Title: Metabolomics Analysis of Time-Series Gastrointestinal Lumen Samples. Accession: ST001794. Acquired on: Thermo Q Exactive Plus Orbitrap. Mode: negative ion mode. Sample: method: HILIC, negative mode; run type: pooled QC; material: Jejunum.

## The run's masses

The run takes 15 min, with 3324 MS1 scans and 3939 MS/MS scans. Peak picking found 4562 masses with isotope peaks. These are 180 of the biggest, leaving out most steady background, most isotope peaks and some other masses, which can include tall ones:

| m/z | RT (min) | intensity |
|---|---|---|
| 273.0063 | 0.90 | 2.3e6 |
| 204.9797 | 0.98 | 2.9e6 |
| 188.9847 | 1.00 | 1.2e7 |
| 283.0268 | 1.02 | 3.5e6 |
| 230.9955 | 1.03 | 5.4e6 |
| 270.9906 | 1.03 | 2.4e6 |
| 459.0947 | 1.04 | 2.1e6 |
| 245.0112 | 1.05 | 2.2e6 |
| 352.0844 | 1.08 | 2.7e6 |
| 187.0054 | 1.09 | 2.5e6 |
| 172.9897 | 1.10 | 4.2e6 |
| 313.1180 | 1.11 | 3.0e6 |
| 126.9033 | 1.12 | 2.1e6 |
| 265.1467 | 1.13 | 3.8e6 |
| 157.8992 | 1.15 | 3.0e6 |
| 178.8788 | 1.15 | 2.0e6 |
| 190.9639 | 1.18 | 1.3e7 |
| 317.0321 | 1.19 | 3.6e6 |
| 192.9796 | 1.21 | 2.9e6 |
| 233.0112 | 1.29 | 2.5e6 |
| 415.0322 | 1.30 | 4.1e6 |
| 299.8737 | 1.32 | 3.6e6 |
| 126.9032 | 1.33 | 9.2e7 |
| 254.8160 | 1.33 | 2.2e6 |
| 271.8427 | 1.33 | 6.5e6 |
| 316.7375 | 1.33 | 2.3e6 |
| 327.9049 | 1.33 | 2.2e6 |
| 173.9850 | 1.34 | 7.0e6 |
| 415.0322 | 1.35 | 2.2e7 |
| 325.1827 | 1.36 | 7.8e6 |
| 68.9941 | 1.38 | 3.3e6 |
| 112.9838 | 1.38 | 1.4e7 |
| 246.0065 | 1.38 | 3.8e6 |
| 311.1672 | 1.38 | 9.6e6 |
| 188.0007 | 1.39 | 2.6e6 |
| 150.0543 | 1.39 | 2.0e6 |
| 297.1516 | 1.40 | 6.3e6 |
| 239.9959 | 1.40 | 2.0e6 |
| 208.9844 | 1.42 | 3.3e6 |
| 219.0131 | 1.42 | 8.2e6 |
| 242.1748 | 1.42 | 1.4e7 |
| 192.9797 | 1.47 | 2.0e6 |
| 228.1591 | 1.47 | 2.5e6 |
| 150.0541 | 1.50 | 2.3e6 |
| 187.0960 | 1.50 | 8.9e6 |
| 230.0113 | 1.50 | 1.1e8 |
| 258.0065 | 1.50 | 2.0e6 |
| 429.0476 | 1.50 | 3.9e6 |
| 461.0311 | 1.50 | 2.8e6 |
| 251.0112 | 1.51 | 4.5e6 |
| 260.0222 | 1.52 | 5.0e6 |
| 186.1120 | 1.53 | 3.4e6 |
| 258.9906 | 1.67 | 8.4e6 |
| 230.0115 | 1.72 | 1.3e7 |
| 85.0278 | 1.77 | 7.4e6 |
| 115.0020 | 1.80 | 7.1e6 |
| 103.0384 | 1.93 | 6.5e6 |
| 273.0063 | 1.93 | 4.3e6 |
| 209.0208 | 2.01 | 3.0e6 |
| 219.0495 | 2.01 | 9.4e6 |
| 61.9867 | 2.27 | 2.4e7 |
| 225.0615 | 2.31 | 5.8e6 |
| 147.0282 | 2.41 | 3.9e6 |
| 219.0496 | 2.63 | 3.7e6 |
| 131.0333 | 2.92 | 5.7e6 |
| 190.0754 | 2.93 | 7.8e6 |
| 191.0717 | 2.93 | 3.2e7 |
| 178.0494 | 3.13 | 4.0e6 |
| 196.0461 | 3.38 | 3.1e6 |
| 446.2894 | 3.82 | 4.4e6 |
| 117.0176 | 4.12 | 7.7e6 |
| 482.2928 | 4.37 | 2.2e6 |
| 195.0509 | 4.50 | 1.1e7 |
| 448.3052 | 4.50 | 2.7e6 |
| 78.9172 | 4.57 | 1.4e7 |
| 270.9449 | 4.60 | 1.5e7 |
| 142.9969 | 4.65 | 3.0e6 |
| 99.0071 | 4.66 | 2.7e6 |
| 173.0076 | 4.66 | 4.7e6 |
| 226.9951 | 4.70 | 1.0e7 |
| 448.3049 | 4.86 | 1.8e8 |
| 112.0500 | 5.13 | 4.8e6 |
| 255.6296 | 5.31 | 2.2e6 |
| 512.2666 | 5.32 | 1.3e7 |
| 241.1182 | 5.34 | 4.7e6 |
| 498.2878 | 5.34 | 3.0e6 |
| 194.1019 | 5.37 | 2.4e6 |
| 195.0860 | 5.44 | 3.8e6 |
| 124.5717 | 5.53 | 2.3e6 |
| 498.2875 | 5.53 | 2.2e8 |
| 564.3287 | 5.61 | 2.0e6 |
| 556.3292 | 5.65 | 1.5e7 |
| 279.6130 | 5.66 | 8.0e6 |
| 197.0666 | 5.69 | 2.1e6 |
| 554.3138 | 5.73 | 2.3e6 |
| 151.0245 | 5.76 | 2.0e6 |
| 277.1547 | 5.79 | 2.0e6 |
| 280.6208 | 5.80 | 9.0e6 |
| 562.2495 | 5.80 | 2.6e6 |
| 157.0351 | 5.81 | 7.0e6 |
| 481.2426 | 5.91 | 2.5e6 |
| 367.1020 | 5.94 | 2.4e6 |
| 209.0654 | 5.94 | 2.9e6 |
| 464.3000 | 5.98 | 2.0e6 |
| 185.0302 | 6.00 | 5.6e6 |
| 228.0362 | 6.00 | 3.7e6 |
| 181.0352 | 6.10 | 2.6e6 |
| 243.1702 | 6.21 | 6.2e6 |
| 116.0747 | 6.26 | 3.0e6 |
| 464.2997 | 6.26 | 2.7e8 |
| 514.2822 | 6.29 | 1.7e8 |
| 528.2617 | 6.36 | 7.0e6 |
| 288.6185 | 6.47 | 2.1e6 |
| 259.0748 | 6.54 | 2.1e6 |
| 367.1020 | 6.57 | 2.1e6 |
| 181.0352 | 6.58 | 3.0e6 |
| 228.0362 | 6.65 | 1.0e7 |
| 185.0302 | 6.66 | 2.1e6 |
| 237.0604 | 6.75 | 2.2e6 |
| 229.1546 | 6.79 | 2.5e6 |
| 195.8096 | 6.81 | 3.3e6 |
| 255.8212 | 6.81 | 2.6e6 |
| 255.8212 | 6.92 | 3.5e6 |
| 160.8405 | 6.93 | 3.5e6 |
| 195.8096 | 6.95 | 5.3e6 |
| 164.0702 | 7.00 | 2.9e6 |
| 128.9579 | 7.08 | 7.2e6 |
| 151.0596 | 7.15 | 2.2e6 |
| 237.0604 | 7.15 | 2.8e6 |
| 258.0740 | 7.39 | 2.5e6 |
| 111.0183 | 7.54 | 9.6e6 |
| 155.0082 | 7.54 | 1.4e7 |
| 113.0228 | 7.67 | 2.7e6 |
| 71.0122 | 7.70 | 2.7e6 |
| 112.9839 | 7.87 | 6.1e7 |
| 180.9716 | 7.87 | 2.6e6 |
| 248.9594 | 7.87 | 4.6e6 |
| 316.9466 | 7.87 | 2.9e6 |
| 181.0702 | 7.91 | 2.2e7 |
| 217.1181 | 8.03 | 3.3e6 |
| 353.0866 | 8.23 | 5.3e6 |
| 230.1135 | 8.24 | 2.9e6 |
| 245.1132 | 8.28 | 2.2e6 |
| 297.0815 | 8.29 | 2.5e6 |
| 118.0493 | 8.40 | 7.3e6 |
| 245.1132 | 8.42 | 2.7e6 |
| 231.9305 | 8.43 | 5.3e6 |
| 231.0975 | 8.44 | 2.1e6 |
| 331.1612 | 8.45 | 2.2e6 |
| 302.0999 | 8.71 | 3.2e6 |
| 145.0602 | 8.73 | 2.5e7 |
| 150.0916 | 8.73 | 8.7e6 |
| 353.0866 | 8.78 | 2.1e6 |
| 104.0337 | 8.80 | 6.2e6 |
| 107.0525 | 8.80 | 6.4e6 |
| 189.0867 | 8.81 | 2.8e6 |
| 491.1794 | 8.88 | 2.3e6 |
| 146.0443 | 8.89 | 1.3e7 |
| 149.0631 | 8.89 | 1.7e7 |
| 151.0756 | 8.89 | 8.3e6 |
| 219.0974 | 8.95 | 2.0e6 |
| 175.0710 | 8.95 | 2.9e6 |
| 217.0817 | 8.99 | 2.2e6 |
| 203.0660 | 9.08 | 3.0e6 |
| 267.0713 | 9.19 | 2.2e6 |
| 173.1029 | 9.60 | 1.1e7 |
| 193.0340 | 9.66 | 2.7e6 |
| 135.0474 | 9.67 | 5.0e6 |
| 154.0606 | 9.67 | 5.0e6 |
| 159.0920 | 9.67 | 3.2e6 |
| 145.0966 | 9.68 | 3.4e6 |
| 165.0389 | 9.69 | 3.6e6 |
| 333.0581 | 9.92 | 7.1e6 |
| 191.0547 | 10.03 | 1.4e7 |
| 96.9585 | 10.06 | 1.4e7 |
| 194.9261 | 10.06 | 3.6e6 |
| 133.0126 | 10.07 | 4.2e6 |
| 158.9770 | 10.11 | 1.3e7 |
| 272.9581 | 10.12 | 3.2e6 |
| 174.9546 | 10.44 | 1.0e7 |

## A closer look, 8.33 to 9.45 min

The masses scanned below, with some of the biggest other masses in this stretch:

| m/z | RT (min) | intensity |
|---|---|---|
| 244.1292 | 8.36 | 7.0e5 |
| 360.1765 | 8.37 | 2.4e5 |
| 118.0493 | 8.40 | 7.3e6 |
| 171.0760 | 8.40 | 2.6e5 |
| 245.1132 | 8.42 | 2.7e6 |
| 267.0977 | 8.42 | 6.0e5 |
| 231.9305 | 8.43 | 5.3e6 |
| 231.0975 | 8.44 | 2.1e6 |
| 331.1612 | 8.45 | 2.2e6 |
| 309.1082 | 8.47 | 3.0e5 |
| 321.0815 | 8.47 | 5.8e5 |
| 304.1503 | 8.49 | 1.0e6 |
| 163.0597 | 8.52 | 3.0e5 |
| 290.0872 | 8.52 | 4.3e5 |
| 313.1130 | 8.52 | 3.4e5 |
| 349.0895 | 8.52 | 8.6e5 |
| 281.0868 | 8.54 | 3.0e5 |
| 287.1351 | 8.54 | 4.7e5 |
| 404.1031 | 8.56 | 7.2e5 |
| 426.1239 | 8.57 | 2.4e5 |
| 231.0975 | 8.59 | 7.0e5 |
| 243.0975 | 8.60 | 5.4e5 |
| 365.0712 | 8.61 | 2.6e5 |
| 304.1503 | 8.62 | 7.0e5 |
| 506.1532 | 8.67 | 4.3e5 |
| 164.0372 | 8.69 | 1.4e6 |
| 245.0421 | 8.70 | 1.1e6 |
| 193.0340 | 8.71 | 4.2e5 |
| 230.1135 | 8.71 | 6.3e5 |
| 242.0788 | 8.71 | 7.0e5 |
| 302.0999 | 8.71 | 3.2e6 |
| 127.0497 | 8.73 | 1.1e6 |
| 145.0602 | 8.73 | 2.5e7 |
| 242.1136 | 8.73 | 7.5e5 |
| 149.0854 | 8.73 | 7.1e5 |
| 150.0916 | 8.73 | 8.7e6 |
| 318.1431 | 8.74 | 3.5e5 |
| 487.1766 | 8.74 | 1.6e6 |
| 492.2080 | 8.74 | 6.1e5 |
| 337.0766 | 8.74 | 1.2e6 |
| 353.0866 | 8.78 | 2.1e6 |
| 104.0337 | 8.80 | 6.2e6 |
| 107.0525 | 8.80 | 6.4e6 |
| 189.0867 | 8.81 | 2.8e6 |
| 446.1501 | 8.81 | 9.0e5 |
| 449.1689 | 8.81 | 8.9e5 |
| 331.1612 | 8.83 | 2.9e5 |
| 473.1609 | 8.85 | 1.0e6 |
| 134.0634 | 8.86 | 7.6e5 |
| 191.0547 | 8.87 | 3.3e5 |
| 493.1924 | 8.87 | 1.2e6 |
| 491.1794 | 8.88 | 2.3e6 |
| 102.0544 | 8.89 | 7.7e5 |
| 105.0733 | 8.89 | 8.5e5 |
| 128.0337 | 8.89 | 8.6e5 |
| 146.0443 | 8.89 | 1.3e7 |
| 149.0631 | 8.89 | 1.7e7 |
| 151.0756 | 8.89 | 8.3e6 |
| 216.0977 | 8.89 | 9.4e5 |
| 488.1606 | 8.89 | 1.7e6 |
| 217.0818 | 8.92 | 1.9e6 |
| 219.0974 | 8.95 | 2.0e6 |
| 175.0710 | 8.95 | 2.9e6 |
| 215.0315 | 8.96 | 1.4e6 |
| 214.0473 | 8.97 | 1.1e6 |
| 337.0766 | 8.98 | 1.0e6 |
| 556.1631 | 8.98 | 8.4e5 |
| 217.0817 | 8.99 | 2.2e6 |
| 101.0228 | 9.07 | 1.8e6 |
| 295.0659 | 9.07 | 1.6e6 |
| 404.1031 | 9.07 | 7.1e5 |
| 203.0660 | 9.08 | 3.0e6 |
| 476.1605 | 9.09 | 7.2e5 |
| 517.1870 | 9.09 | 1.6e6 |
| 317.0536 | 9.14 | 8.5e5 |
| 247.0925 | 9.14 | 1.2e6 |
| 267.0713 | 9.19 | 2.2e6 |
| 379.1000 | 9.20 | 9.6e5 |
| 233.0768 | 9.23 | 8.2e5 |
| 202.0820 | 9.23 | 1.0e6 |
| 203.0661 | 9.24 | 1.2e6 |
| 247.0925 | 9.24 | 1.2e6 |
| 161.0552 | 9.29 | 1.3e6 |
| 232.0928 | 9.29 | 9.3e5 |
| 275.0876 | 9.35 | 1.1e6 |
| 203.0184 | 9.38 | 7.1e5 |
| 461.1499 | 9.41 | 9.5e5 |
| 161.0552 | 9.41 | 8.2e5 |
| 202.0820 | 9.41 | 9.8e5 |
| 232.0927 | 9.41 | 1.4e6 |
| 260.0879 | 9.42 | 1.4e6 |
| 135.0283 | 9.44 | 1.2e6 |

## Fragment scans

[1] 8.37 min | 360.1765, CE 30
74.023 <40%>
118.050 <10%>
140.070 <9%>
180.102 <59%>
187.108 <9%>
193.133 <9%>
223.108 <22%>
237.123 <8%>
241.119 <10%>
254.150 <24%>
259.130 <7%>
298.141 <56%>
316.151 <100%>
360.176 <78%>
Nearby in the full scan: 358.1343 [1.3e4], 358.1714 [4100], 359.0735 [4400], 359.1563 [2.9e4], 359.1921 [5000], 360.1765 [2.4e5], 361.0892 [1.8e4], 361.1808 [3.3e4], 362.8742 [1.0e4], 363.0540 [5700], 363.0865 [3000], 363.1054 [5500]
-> Ion C15H26N3O7-, likely [M-H]- of C15H27N3O7; structure open. Likely class: Polypeptides.
Candidates for C15H27N3O7 [M-H]-, with the chance of each:
Glu-Ile-Thr, CCC(C)C(NC(=O)C(N)CCC(=O)O)C(=O)NC(C(=O)O)C(C)O: 0.07
Glu-Leu-Thr, CC(C)CC(NC(=O)C(N)CCC(=O)O)C(=O)NC(C(=O)O)C(C)O: 0.04
none of these: 0.89
Fragment ions:
360.176 C15H26N3O7- precursor
316.151 C13H22N3O6- loss of C2H4O
241.119 C11H17N2O4- loss of C4H9NO3
237.123 C12H17N2O3- loss of C3H9NO4
223.108 C11H15N2O3- loss of C4H11NO4
193.133 C11H17N2O- loss of C4H9NO6
187.108 C8H15N2O3- loss of C7H11NO4
180.102 C10H14NO2- loss of C5H12N2O5
140.070 C7H10NO2-
118.050 C4H8NO3-
74.023 C2H4NO2-

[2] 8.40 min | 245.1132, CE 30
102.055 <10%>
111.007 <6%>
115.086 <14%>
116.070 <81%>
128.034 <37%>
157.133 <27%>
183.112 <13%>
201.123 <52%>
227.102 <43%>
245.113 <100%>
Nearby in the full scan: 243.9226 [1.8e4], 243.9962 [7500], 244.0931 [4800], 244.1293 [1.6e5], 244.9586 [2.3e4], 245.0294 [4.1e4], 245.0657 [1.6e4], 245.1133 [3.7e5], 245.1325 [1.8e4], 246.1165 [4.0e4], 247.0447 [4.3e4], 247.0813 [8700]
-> Putatively Val-Glu (C10H18N2O5, [M-H]-): CC(C)C(N)C(=O)NC(CCC(=O)O)C(=O)O. Belongs to Carboxylic acids and derivatives.
Fragment ions:
245.113 C10H17N2O5- precursor
227.102 C10H15N2O4- loss of H2O
201.123 C9H17N2O3- loss of CO2
183.112 C9H15N2O2- loss of CH2O3
157.133 C8H17N2O- loss of C2O4
128.034 C5H6NO3- loss of C5H11NO2
116.070 C5H10NO2- loss of C5H7NO3
115.086 C5H11N2O- (*NC(=O)C(N)C(C)C)
102.055 C4H8NO2- loss of C6H9NO3

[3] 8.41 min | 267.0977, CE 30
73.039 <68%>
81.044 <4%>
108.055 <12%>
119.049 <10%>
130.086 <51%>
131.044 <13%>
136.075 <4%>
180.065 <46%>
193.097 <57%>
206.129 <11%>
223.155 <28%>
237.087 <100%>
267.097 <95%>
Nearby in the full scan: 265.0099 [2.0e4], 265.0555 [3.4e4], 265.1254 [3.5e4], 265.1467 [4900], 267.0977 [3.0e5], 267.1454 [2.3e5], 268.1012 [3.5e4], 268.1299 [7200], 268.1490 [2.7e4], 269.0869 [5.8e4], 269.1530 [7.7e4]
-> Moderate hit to Ser-Tyr, c1cc(O)ccc1CC(NC(=O)C(N)CO)C(=O)O; C12H16N2O5 as [M-H]-. The formula is firmer than the structure. Class: Carboxylic acids and derivatives.
Fragment ions:
267.097 C12H15N2O5- precursor
237.087 C11H13N2O4- loss of CH2O
193.097 C10H13N2O2- loss of C2H2O3
180.065 C9H10NO3- loss of C3H5NO2
136.075 C8H10NO- loss of C4H5NO4
131.044 C4H7N2O3- loss of C8H8O2
119.049 C8H7O- loss of C4H8N2O4
73.039 C2H5N2O- loss of C10H10O4

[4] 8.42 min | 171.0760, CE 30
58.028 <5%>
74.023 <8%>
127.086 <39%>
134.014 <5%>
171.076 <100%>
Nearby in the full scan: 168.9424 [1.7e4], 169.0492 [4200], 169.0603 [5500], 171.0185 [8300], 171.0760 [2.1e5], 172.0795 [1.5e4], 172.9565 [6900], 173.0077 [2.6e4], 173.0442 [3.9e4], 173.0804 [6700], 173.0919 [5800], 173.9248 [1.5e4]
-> Ion formula C7H11N2O3-; adduct and structure open. Possibly formed in the source.
Fragment ions:
171.076 C7H11N2O3- precursor
127.086 C6H11N2O- loss of CO2
74.023 C2H4NO2- loss of C5H7NO
58.028 C2H4NO- loss of C5H7NO2

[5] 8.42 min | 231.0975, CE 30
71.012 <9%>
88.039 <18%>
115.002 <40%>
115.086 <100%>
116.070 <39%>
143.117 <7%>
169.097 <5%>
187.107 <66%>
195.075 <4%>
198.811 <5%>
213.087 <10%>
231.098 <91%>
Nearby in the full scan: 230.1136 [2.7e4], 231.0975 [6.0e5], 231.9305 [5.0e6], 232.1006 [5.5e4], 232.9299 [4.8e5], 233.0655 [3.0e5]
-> Ion formula C9H15N2O5-; adduct and structure open.
Fragment ions:
231.098 C9H15N2O5- precursor
213.087 C9H13N2O4- loss of H2O
187.107 C8H15N2O3- loss of CO2
169.097 C8H13N2O2- loss of CH2O3
143.117 C7H15N2O- loss of C2O4
116.070 C5H10NO2- loss of C4H5NO3
115.086 C5H11N2O- loss of C4H4O4
115.002 C4H3O4- loss of C5H12N2O
88.039 C3H6NO2- loss of C6H9NO3
71.012 C3H3O2- loss of C6H12N2O3

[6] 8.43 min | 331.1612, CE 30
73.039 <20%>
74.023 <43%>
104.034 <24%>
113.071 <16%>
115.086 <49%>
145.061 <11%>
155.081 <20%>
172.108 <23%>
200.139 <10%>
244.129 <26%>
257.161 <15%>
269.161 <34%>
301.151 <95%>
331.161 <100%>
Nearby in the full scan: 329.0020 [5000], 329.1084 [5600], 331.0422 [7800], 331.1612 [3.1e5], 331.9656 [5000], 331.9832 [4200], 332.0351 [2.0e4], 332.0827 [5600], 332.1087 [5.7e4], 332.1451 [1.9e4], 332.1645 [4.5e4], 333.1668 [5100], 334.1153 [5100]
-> Ion C13H23N4O6-, likely [M-H]- of C13H24N4O6; structure open. Likely class: Polypeptides.
Candidates for C13H24N4O6 [M-H]-, with the chance of each:
CC(NC(=O)CNC(=O)C(N)C(C)C)C(=O)NC(CO)C(=O)O (in silico): 0.22
none of these: 0.78
Fragment ions:
331.161 C13H23N4O6- precursor
301.151 C12H21N4O5- loss of CH2O
269.161 C12H21N4O3- loss of CH2O3
200.139 C9H18N3O2- loss of C4H5NO4
172.108 C7H14N3O2- loss of C6H9NO4
155.081 C7H11N2O2- loss of C6H12N2O4
145.061 C5H9N2O3- loss of C8H14N2O3
115.086 C5H11N2O-
113.071 C5H9N2O-
104.034 C3H6NO3-
74.023 C2H4NO2-
73.039 C2H5N2O-

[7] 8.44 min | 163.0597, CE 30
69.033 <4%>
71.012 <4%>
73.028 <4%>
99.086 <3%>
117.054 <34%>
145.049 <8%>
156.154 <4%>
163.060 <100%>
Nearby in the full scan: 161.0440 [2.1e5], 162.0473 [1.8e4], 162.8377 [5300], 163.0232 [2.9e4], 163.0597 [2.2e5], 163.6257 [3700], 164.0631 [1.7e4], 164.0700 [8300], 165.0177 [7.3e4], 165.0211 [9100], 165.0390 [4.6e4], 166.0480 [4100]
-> Ion formula C6H11O5-; adduct and structure open.
Fragment ions:
163.060 C6H11O5- precursor
145.049 C6H9O4- loss of H2O
117.054 C5H9O3- loss of CH2O2
73.028 C3H5O2- loss of C3H6O3
71.012 C3H3O2- loss of C3H8O3
69.033 C4H5O- loss of C2H6O4

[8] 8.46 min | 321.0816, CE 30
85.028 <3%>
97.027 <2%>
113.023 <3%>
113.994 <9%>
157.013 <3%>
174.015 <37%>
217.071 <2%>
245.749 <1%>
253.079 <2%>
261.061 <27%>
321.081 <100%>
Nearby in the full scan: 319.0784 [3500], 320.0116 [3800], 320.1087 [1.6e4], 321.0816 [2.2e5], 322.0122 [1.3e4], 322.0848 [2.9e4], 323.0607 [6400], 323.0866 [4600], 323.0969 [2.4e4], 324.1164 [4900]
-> Ion formula C12H17O10-; adduct and structure open.
Fragment ions:
321.081 C12H17O10- precursor
261.061 C10H13O8- loss of C2H4O2
217.071 C9H13O6- loss of C3H4O4
157.013 C6H5O5- loss of C6H12O5
113.023 C5H5O3-
97.027 C5H5O2-
85.028 C4H5O2-

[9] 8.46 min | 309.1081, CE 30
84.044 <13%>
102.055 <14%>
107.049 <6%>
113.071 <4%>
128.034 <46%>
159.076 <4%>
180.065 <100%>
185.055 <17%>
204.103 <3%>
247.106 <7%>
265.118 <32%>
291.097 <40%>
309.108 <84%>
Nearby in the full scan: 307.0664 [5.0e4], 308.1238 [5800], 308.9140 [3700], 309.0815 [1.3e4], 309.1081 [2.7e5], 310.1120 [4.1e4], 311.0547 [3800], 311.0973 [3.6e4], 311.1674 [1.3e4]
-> Ion formula C14H17N2O6-; adduct and structure open. Likely class: Carboxylic acids and derivatives.
Fragment ions:
309.108 C14H17N2O6- precursor
291.097 C14H15N2O5- loss of H2O
265.118 C13H17N2O4- loss of CO2
247.106 C13H15N2O3- loss of CH2O3
185.055 C7H9N2O4- loss of C7H8O2
180.065 C9H10NO3- loss of C5H7NO3
128.034 C5H6NO3- loss of C9H11NO3
107.049 C7H7O-
102.055 C4H8NO2-
84.044 C4H6NO-

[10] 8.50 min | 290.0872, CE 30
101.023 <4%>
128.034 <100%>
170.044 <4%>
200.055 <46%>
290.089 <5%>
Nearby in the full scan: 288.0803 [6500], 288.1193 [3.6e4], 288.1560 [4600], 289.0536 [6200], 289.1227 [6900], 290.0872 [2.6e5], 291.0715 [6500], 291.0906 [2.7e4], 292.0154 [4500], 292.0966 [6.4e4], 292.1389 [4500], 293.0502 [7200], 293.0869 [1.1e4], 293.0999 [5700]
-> Ion C11H16NO8-, likely [M-H]- of C11H17NO8; structure open. Likely class: Carboxylic acids and derivatives.
Fragment ions:
200.055 C8H10NO5- loss of C3H6O3
170.044 C7H8NO4- loss of C4H8O4
128.034 C5H6NO3- loss of C6H10O5
101.023 C4H5O3- loss of C7H11NO5

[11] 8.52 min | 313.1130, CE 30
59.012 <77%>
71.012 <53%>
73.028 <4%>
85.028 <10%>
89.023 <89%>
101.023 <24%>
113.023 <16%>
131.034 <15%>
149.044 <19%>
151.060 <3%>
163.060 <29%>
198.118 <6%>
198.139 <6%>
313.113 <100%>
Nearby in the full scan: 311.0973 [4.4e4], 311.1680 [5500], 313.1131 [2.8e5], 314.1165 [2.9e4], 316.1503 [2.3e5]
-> Ion formula C11H21O10-; adduct and structure open.
Fragment ions:
313.113 C11H21O10- precursor
163.060 C6H11O5- loss of C5H10O5
149.044 C5H9O5- loss of C6H12O5
131.034 C5H7O4- loss of C6H14O6
113.023 C5H5O3-
101.023 C4H5O3-
89.023 C3H5O3-
85.028 C4H5O2-
73.028 C3H5O2-
71.012 C3H3O2-
59.012 C2H3O2-

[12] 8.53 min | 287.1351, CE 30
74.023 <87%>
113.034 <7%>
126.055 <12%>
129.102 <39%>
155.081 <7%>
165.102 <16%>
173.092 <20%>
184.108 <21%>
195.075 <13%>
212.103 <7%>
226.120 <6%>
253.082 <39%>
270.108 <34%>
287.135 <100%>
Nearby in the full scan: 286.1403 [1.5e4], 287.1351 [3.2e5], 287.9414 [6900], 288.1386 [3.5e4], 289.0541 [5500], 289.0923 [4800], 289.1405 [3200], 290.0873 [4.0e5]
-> Ion formula C11H19N4O5-; adduct and structure open. Possibly formed in the source.
Fragment ions:
287.135 C11H19N4O5- precursor
270.108 C11H16N3O5- loss of NH3
195.075 C9H11N2O3- loss of C2H8N2O2
184.108 C8H14N3O2- loss of C3H5NO3
173.092 C7H13N2O3- loss of C4H6N2O2
165.102 C9H13N2O- loss of C2H6N2O4
155.081 C7H11N2O2- loss of C4H8N2O3
129.102 C6H13N2O- loss of C5H6N2O4
126.055 C6H8NO2- loss of C5H11N3O3
113.034 C4H5N2O2- loss of C7H14N2O3
74.023 C2H4NO2-

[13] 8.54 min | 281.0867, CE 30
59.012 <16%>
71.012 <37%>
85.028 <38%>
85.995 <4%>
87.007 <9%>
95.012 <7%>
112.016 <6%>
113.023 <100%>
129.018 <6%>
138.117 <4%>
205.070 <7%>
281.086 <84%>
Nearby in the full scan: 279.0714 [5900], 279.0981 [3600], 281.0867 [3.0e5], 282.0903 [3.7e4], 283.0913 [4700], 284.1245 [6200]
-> Ion C10H17O9-, likely [M-H]- of C10H18O9; structure open.
Fragment ions:
281.086 C10H17O9- precursor
205.070 C8H13O6- loss of C2H4O3
129.018 C5H5O4- loss of C5H12O5
113.023 C5H5O3- loss of C5H12O6
95.012 C5H3O2-
87.007 C3H3O3- loss of C7H14O6
85.028 C4H5O2- loss of C6H12O7
71.012 C3H3O2-
59.012 C2H3O2-

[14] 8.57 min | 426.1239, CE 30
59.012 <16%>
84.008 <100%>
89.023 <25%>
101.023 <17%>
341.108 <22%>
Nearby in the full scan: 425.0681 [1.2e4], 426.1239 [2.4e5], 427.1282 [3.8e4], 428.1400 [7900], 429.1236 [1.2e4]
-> Fragments with one fitting formula: 89.023 C3H5O3-, 84.008 C3H2NO2-, 59.012 C2H3O2-. Possible markers: 89.023 (lactate). Candidate ion formulas, none certain: C15H24NO13- 0.48; C26H21NO3P- 0.39. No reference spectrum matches.

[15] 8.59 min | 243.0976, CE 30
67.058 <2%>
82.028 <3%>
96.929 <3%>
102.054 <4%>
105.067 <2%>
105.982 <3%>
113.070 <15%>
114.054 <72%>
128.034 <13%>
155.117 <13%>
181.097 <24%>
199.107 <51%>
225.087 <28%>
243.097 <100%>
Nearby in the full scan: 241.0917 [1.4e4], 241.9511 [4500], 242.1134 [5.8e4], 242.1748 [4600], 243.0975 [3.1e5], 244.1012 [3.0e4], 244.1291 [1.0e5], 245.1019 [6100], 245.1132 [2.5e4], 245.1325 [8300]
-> [M-H]- of C10H16N2O5; a weak lead is Prolylglutamic acid, O=C(O)CCC(NC(=O)C1CCCN1)C(=O)O or something close to it.
Fragment ions:
243.097 C10H15N2O5- precursor
225.087 C10H13N2O4- loss of H2O
199.107 C9H15N2O3- loss of CO2
181.097 C9H13N2O2- loss of CH2O3
155.117 C8H15N2O- loss of C2O4
128.034 C5H6NO3- loss of C5H9NO2
114.054 C5H8NO2- loss of C5H7NO3
113.070 C5H9N2O- loss of C5H6O4
102.054 C4H8NO2- loss of C6H7NO3
82.028 C4H4NO- loss of C6H11NO4

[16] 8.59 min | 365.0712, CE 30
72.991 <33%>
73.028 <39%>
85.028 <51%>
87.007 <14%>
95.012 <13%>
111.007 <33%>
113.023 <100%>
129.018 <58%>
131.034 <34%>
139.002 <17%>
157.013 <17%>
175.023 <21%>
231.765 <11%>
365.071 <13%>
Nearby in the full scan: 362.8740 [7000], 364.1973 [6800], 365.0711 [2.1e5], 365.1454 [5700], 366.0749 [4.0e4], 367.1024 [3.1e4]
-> Ion C13H17O12-, likely [M-H]- of C13H18O12; structure open.
Fragment ions:
365.071 C13H17O12- precursor
175.023 C6H7O6- loss of C7H10O6
157.013 C6H5O5-
131.034 C5H7O4-
129.018 C5H5O4-
113.023 C5H5O3-
111.007 C5H3O3-
95.012 C5H3O2-
87.007 C3H3O3-
85.028 C4H5O2-
73.028 C3H5O2-
72.991 C2HO3-

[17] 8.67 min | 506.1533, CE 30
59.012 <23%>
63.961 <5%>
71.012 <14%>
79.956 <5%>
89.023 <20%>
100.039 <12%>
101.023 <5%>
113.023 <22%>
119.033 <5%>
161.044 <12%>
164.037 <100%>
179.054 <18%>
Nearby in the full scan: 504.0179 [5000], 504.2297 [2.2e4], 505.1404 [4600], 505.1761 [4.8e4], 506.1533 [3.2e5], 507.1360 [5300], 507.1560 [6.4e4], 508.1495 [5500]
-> Fragments with one fitting formula: 89.023 C3H5O3-, 71.012 C3H3O2-, 59.012 C2H3O2-. Possible markers: 89.023 (lactate). Candidate ion formulas, none certain: C17H32NO14S- 0.13. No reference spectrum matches.

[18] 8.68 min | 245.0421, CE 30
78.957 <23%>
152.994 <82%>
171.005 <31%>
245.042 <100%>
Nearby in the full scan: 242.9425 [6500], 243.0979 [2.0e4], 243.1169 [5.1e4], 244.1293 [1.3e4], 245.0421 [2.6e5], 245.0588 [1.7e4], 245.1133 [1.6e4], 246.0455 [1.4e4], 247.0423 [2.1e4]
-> Ion formula C6H14O8P-; adduct and structure open.
Fragment ions:
245.042 C6H14O8P- precursor
171.005 C3H8O6P- loss of C3H6O2
152.994 C3H6O5P- loss of C3H8O3
78.957 O3P- loss of C6H14O5

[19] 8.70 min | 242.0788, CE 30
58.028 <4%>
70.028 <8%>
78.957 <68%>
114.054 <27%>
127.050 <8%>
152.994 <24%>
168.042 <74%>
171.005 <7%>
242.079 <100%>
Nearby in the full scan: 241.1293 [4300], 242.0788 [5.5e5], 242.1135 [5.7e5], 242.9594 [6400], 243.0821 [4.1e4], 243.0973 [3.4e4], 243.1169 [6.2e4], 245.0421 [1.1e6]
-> Ion formula C7H17NO6P-; adduct and structure open.
Fragment ions:
242.079 C7H17NO6P- precursor
171.005 C3H8O6P- loss of C4H9N
168.042 C4H11NO4P- loss of C3H6O2
152.994 C3H6O5P- loss of C4H11NO
114.054 C5H8NO2-
78.957 O3P- loss of C7H17NO3
70.028 C3H4NO-
58.028 C2H4NO- loss of C5H13O5P

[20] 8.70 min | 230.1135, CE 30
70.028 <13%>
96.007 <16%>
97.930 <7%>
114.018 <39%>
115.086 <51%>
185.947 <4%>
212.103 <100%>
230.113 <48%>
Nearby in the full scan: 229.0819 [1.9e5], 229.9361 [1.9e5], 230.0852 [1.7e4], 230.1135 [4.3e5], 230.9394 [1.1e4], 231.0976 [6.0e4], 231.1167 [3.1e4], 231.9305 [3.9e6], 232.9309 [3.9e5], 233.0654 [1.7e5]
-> Ion formula C9H16N3O4-; adduct and structure open. Likely class: Carboxylic acids and derivatives.
Fragment ions:
230.113 C9H16N3O4- precursor
212.103 C9H14N3O3- loss of H2O
115.086 C5H11N2O- loss of C4H5NO3
114.018 C4H4NO3- loss of C5H12N2O
96.007 C4H2NO2- loss of C5H14N2O2
70.028 C3H4NO- loss of C6H12N2O3

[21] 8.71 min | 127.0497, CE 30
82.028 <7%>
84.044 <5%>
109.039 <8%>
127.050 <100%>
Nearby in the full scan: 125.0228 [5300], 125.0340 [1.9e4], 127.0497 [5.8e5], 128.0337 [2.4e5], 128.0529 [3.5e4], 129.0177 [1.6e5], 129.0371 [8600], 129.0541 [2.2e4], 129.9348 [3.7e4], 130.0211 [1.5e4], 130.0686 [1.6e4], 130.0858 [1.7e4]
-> Ion C5H7N2O2-, likely [M-H]- of C5H8N2O2; structure open.
Fragment ions:
127.050 C5H7N2O2- precursor
109.039 C5H5N2O- loss of H2O
84.044 C4H6NO- loss of HNCO
82.028 C4H4NO- loss of CH3NO

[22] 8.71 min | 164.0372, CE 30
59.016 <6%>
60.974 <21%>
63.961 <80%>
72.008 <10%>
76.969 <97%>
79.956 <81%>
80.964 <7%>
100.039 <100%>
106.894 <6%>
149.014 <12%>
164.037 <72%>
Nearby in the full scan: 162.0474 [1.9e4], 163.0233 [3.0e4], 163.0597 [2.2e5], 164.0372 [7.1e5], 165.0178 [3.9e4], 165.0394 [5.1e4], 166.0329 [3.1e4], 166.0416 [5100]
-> C5H11NO3S, seen as [M-H]-. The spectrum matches Methionine sulfoxide, CS(=O)CCC(N)C(=O)O (MSI level 2). Class: Organic acids and derivatives / Carboxylic acids and derivatives.
Fragment ions:
164.037 C5H10NO3S- precursor
100.039 C4H6NO2- (*CCC(N)C(=O)O)
80.964 HO3S- loss of C5H9N
76.969 CHO2S- loss of C4H9NO
72.008 C2H2NO2- loss of C3H8OS
60.974 CHOS- loss of C4H9NO2

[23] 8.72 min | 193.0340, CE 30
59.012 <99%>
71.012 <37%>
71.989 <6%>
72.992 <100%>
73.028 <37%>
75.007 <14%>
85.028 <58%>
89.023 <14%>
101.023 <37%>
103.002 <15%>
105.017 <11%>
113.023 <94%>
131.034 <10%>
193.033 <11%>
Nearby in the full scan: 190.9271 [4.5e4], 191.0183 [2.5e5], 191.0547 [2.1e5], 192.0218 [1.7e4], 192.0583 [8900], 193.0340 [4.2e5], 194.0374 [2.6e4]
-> Ion formula C6H9O7-; adduct and structure open. Likely class: Organooxygen compounds.
Fragment ions:
193.033 C6H9O7- precursor
131.034 C5H7O4- loss of CH2O3
113.023 C5H5O3- loss of CH4O4
105.017 C3H5O4- loss of C3H4O3
103.002 C3H3O4- loss of C3H6O3
101.023 C4H5O3- loss of C2H4O4
89.023 C3H5O3- loss of C3H4O4
85.028 C4H5O2- loss of C2H4O5
75.007 C2H3O3- loss of C4H6O4
73.028 C3H5O2- loss of C3H4O5
72.992 C2HO3- loss of C4H8O4
71.012 C3H3O2- loss of C3H6O5
59.012 C2H3O2- loss of C4H6O5

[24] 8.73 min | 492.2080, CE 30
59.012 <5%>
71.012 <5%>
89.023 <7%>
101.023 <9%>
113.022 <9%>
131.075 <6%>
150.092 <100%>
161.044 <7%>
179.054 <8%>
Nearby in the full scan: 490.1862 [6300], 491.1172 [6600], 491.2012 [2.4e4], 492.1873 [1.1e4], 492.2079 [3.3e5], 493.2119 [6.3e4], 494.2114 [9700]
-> Fragments with one fitting formula: 89.023 C3H5O3-, 71.012 C3H3O2-. Candidate ion formulas, none certain: C25H34NO7S- 0.09. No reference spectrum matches.

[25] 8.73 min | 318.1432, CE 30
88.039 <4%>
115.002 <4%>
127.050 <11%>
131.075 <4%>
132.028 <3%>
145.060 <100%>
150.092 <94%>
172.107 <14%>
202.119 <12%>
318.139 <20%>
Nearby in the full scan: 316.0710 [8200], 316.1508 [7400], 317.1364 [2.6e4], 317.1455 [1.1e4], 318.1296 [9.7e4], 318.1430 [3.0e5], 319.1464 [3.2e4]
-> Candidate ion formulas, none certain: C16H20N3O4- 0.51. If right, neutral C16H21N3O4, [M-H]-. Under C16H20N3O4-: assigned product ions: 172.107 C7H14N3O2-, 150.092 C9H12NO-, 145.060 C5H9N2O3-, 127.050 C5H7N2O2-. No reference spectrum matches.

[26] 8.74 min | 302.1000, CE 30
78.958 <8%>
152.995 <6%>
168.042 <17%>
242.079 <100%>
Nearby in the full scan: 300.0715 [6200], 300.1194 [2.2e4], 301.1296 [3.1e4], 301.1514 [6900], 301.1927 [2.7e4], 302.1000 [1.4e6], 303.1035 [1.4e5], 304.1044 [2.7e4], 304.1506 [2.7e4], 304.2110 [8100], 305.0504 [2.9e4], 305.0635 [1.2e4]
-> Ion formula C9H21NO8P-; adduct and structure open. Likely class: Organic phosphoric acids and derivatives.
Candidates, with the chance of each:
Glycero-3-phosphocholine, C[N+](C)(C)CCOP(=O)([O-])OCC(O)CO as [M+HCOO]-: 0.28
CN(C)CCOP(=O)(O)OCC(O)CO as [M+CH3COO]-: 0.09
beta-glycerylphosphocholine, C[N+](C)(C)CCOP(=O)([O-])OC(CO)CO as [M+HCOO]-: 0.05
none of these: 0.58
Fragment ions:
242.079 C7H17NO6P- loss of C2H4O2
168.042 C4H11NO4P- loss of C5H10O4
152.995 C3H6O5P- loss of C6H15NO3
78.958 O3P-

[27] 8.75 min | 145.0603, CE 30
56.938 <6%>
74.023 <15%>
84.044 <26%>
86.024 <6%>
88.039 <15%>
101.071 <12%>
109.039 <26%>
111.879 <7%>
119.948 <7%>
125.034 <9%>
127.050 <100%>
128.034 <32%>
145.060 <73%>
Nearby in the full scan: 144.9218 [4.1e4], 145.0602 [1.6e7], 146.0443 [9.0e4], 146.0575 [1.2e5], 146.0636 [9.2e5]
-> Glutamine, C5H10N2O3, [M-H]-, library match (level 2). SMILES NC(=O)CCC(N)C(=O)O Ambiguous: Ala-gly (CC(N)C(=O)NCC(=O)O) fits too.
Fragment ions:
145.060 C5H9N2O3- precursor
128.034 C5H6NO3- loss of NH3
127.050 C5H7N2O2- loss of H2O
109.039 C5H5N2O- loss of 2 H2O
101.071 C4H9N2O- loss of CO2
84.044 C4H6NO- loss of CH3NO2
74.023 C2H4NO2- loss of C3H5NO

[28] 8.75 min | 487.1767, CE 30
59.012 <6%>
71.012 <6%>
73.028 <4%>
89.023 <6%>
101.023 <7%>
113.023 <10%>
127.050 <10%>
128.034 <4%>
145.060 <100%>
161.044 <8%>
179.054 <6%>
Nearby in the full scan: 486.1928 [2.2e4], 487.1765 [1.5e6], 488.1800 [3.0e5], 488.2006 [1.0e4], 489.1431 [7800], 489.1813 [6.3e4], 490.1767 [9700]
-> Fragments with one fitting formula: 89.023 C3H5O3-, 71.012 C3H3O2-, 59.012 C2H3O2-. Formula: undetermined. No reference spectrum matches.

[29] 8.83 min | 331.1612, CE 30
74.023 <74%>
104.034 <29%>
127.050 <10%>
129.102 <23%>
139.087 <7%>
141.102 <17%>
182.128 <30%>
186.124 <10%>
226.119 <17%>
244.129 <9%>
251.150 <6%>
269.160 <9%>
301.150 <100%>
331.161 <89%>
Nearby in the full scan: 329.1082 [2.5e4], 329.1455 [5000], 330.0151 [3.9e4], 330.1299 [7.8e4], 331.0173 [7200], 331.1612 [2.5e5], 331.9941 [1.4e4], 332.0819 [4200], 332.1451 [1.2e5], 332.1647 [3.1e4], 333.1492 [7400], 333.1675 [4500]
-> Ion C13H23N4O6-, likely [M-H]- of C13H24N4O6; structure open. Likely class: Polypeptides.
Candidates for C13H24N4O6 [M-H]-, with the chance of each:
Gln-Val-Ser, CC(C)C(NC(=O)C(N)CCC(N)=O)C(=O)NC(CO)C(=O)O: 0.15
none of these: 0.85
Fragment ions:
331.161 C13H23N4O6- precursor
301.150 C12H21N4O5- loss of CH2O
269.160 C12H21N4O3- loss of CH2O3
251.150 C12H19N4O2- loss of CH4O4
186.124 C8H16N3O2- loss of C5H7NO4
182.128 C9H16N3O- loss of C4H7NO5
141.102 C7H13N2O- loss of C6H10N2O5
139.087 C7H11N2O- loss of C6H12N2O5
129.102 C6H13N2O-
127.050 C5H7N2O2-
104.034 C3H6NO3-
74.023 C2H4NO2-

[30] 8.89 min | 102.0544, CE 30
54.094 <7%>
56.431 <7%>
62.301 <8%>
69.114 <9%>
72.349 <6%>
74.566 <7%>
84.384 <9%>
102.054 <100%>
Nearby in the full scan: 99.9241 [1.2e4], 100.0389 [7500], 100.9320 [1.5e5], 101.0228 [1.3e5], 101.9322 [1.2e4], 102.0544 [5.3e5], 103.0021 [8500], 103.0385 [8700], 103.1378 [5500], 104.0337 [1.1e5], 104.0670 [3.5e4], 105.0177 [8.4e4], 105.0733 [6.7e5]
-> Ion formula C4H8NO2-; adduct and structure open. Possibly formed in the source.

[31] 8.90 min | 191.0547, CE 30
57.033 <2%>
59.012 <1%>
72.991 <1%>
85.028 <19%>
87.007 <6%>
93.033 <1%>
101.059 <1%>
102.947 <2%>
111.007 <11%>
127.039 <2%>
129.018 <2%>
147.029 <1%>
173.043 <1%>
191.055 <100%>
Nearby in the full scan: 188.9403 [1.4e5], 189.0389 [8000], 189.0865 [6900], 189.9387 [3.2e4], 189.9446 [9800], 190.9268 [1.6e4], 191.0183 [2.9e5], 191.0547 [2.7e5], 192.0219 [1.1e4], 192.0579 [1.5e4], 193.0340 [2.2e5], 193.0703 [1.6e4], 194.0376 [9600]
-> C7H12O6, [M-H]-: Quinic acid or an isomer (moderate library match). O=C(O)C1(O)CC(O)C(O)C(O)C1.
Fragment ions:
191.055 C7H11O6- precursor
173.043 C7H9O5- loss of H2O
127.039 C6H7O3- loss of CH2O2 + H2O
93.033 C6H5O-
87.007 C3H3O3- loss of C4H8O3
85.028 C4H5O2- loss of C3H6O4
59.012 C2H3O2- loss of C5H8O4

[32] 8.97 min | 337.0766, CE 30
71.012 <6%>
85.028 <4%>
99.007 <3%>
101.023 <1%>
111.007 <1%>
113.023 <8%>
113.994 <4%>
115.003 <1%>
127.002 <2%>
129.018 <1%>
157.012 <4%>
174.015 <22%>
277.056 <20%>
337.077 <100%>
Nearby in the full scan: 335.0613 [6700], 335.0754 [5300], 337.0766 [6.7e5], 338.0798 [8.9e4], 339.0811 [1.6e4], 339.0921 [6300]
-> Tentative: ascorbyl glucoside (C12H18O11, [M-H]-), C1(O)C(OC2=C(O)C(C(O)CO)OC2=O)OC(CO)C(O)C1O, or a close isomer.
Fragment ions:
337.077 C12H17O11- precursor
277.056 C10H13O9- loss of C2H4O2
157.012 C6H5O5- loss of C6H12O6
129.018 C5H5O4-
127.002 C5H3O4-
115.003 C4H3O4-
113.023 C5H5O3-
111.007 C5H3O3-
101.023 C4H5O3-
99.007 C4H3O3-
85.028 C4H5O2-
71.012 C3H3O2-

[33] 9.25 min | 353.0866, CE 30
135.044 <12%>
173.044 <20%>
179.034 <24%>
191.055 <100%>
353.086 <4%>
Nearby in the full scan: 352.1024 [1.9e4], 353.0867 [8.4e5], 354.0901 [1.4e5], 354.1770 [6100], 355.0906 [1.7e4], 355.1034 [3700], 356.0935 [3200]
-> Chlorogenic Acid, C16H18O9, [M-H]-, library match (level 2). SMILES O=C(C=Cc1ccc(O)c(O)c1)OC1CC(O)(C(=O)O)CC(O)C1O Alternative with the same formula: Cryptochlorogenic acid (O=C(C=Cc1ccc(O)c(O)c1)OC1C(O)CC(O)(C(=O)O)CC1O).
Fragment ions:
353.086 C16H17O9- precursor
191.055 C7H11O6- loss of C9H6O3
179.034 C9H7O4- loss of C7H10O5
173.044 C7H9O5- loss of C9H8O4
135.044 C8H7O2-

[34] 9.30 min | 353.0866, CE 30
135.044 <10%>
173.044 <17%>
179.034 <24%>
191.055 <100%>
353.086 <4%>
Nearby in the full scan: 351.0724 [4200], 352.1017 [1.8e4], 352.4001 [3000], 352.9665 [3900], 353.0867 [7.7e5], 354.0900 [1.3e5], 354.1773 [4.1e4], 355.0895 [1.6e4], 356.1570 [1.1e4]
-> Chlorogenic Acid, C16H18O9, [M-H]-, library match (level 2). SMILES O=C(C=Cc1ccc(O)c(O)c1)OC1CC(O)(C(=O)O)CC(O)C1O. Class: Organic oxygen compounds > Organooxygen compounds.
Fragment ions:
353.086 C16H17O9- precursor
191.055 C7H11O6- quinate
179.034 C9H7O4- caffeate
173.044 C7H9O5- (*C1CC(O)(C(=O)O)CC(O)C1O)
135.044 C8H7O2- (*C=Cc1ccc(O)c(O)c1)

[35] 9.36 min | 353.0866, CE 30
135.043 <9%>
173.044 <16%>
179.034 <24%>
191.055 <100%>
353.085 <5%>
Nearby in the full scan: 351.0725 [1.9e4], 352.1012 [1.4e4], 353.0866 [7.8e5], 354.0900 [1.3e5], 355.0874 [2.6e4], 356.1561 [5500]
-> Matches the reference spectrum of Chlorogenic Acid. Formula C16H18O9, ion [M-H]-, structure O=C(C=Cc1ccc(O)c(O)c1)OC1CC(O)(C(=O)O)CC(O)C1O. (Organic oxygen compounds > Organooxygen compounds).
Fragment ions:
353.085 C16H17O9- precursor
191.055 C7H11O6- quinate
179.034 C9H7O4- caffeate
173.044 C7H9O5- (*C1CC(O)(C(=O)O)CC(O)C1O)
135.043 C8H7O2- (*C=Cc1ccc(O)c(O)c1)

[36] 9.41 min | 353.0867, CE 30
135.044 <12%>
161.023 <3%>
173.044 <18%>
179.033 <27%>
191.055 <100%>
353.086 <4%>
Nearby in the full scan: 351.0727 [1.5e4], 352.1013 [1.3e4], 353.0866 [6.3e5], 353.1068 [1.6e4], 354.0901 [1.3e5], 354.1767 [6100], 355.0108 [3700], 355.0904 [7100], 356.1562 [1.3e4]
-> [M-H]- of Chlorogenic Acid (C16H18O9); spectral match. O=C(C=Cc1ccc(O)c(O)c1)OC1CC(O)(C(=O)O)CC(O)C1O.
Fragment ions:
353.086 C16H17O9- precursor
191.055 C7H11O6- quinate
179.033 C9H7O4- caffeate
173.044 C7H9O5- (*C1CC(O)(C(=O)O)CC(O)C1O)
161.023 C9H5O3- (*C(=O)C=Cc1ccc(O)c(O)c1)
135.044 C8H7O2- (*C=Cc1ccc(O)c(O)c1)

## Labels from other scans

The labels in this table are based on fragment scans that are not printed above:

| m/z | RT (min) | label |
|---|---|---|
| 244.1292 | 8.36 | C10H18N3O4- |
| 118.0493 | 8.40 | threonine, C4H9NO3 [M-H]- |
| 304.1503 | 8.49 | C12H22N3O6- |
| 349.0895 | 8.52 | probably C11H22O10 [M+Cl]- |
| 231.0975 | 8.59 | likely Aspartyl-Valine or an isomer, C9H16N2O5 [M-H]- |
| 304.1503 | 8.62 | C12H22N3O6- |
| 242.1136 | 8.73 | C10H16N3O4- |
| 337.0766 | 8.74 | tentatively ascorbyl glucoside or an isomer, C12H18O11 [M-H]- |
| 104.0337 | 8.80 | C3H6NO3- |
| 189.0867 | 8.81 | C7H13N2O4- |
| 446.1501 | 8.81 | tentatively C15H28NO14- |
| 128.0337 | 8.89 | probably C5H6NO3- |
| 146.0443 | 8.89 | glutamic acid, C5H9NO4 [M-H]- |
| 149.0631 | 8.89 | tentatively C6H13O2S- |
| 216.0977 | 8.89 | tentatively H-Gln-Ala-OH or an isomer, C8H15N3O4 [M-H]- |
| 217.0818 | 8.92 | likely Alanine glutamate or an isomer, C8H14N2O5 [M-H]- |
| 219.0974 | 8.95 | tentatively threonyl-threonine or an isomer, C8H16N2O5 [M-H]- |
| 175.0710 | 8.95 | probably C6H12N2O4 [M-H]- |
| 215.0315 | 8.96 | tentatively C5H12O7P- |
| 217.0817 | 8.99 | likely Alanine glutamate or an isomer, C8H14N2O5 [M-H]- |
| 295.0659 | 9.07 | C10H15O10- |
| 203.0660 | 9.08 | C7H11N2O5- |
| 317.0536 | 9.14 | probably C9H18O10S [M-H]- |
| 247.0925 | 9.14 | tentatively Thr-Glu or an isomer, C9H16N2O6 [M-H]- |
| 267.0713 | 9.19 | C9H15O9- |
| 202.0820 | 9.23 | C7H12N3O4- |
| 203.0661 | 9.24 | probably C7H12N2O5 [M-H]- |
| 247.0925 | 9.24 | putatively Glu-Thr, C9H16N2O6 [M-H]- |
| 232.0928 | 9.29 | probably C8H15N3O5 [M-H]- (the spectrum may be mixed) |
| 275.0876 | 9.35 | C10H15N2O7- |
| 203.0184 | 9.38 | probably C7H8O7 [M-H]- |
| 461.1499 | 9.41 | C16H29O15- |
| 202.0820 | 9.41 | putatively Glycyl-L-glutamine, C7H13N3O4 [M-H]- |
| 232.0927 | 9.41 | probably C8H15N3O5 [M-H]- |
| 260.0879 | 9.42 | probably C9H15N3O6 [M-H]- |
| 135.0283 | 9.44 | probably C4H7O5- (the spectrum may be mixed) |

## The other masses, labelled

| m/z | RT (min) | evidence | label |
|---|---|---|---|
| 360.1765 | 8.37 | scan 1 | probably C15H27N3O7 [M-H]- |
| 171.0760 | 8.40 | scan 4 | C7H11N2O3- |
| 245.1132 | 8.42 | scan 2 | putatively Val-Glu, C10H18N2O5 [M-H]- |
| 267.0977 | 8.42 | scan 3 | tentatively Ser-Tyr or an isomer, C12H16N2O5 [M-H]- |
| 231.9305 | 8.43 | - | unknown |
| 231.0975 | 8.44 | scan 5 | C9H15N2O5- |
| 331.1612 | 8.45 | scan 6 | probably C13H24N4O6 [M-H]- |
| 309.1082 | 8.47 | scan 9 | C14H17N2O6- |
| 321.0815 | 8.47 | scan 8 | C12H17O10- |
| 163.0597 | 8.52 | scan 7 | C6H11O5- |
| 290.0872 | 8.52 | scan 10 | probably C11H17NO8 [M-H]- |
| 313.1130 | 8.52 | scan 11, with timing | probably [M-H]- of the molecule that gives 349.0895 (C11H22O10) |
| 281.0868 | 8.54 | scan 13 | probably C10H18O9 [M-H]- |
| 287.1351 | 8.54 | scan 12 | C11H19N4O5- |
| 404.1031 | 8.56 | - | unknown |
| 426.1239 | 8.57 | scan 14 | unknown |
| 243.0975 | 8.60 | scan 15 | tentatively Prolylglutamic acid or an isomer, C10H16N2O5 [M-H]- |
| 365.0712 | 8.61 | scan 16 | probably C13H18O12 [M-H]- |
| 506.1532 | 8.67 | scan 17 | unknown |
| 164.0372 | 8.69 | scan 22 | putatively Methionine sulfoxide, C5H11NO3S [M-H]- |
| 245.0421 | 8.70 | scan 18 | C6H14O8P- |
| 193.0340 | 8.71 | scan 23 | C6H9O7- |
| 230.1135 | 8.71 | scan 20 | C9H16N3O4- |
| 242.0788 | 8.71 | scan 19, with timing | C7H17NO6P-, probably an in-source fragment of the molecule that gives 302.0999 (C9H21NO8P-) |
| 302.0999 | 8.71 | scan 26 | C9H21NO8P- |
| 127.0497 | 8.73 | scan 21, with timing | probably [M-H-H2O]- of the molecule that gives 145.0602 (putatively Glutamine or an isomer) |
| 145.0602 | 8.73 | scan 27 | putatively Glutamine or an isomer, C5H10N2O3 [M-H]- |
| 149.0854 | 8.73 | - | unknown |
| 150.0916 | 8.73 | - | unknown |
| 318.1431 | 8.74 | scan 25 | unknown |
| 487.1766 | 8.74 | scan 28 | unknown |
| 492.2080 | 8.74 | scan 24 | unknown |
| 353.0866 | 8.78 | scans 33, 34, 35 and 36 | putatively Chlorogenic Acid or an isomer, C16H18O9 [M-H]- |
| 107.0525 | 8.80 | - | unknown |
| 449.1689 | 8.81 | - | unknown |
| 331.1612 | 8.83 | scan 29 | probably C13H24N4O6 [M-H]- |
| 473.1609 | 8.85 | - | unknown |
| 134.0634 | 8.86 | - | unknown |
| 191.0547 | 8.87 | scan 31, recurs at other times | tentatively Quinic acid or an isomer, C7H12O6 [M-H]- (perhaps background, or a peak's tail) |
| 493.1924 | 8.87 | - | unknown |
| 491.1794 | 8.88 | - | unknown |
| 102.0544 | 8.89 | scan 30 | probably C4H8NO2- |
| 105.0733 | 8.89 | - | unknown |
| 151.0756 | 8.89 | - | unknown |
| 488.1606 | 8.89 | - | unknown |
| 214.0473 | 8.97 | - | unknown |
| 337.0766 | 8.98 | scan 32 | tentatively ascorbyl glucoside or an isomer, C12H18O11 [M-H]- |
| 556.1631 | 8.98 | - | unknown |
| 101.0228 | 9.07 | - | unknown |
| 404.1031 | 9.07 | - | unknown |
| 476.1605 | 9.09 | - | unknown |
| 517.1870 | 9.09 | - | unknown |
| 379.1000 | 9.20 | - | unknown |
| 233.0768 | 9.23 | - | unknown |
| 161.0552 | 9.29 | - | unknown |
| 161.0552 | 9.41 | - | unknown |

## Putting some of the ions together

- At 8.52 min, 2 masses probably come from one molecule, C11H22O10: 349.0895 [M+Cl]- and 313.1130 [M-H]-.
- At 8.73 min, 2 masses probably come from one molecule, putatively Glutamine or an isomer (C5H10N2O3): 145.0602 [M-H]- and 127.0497 [M-H-H2O]-.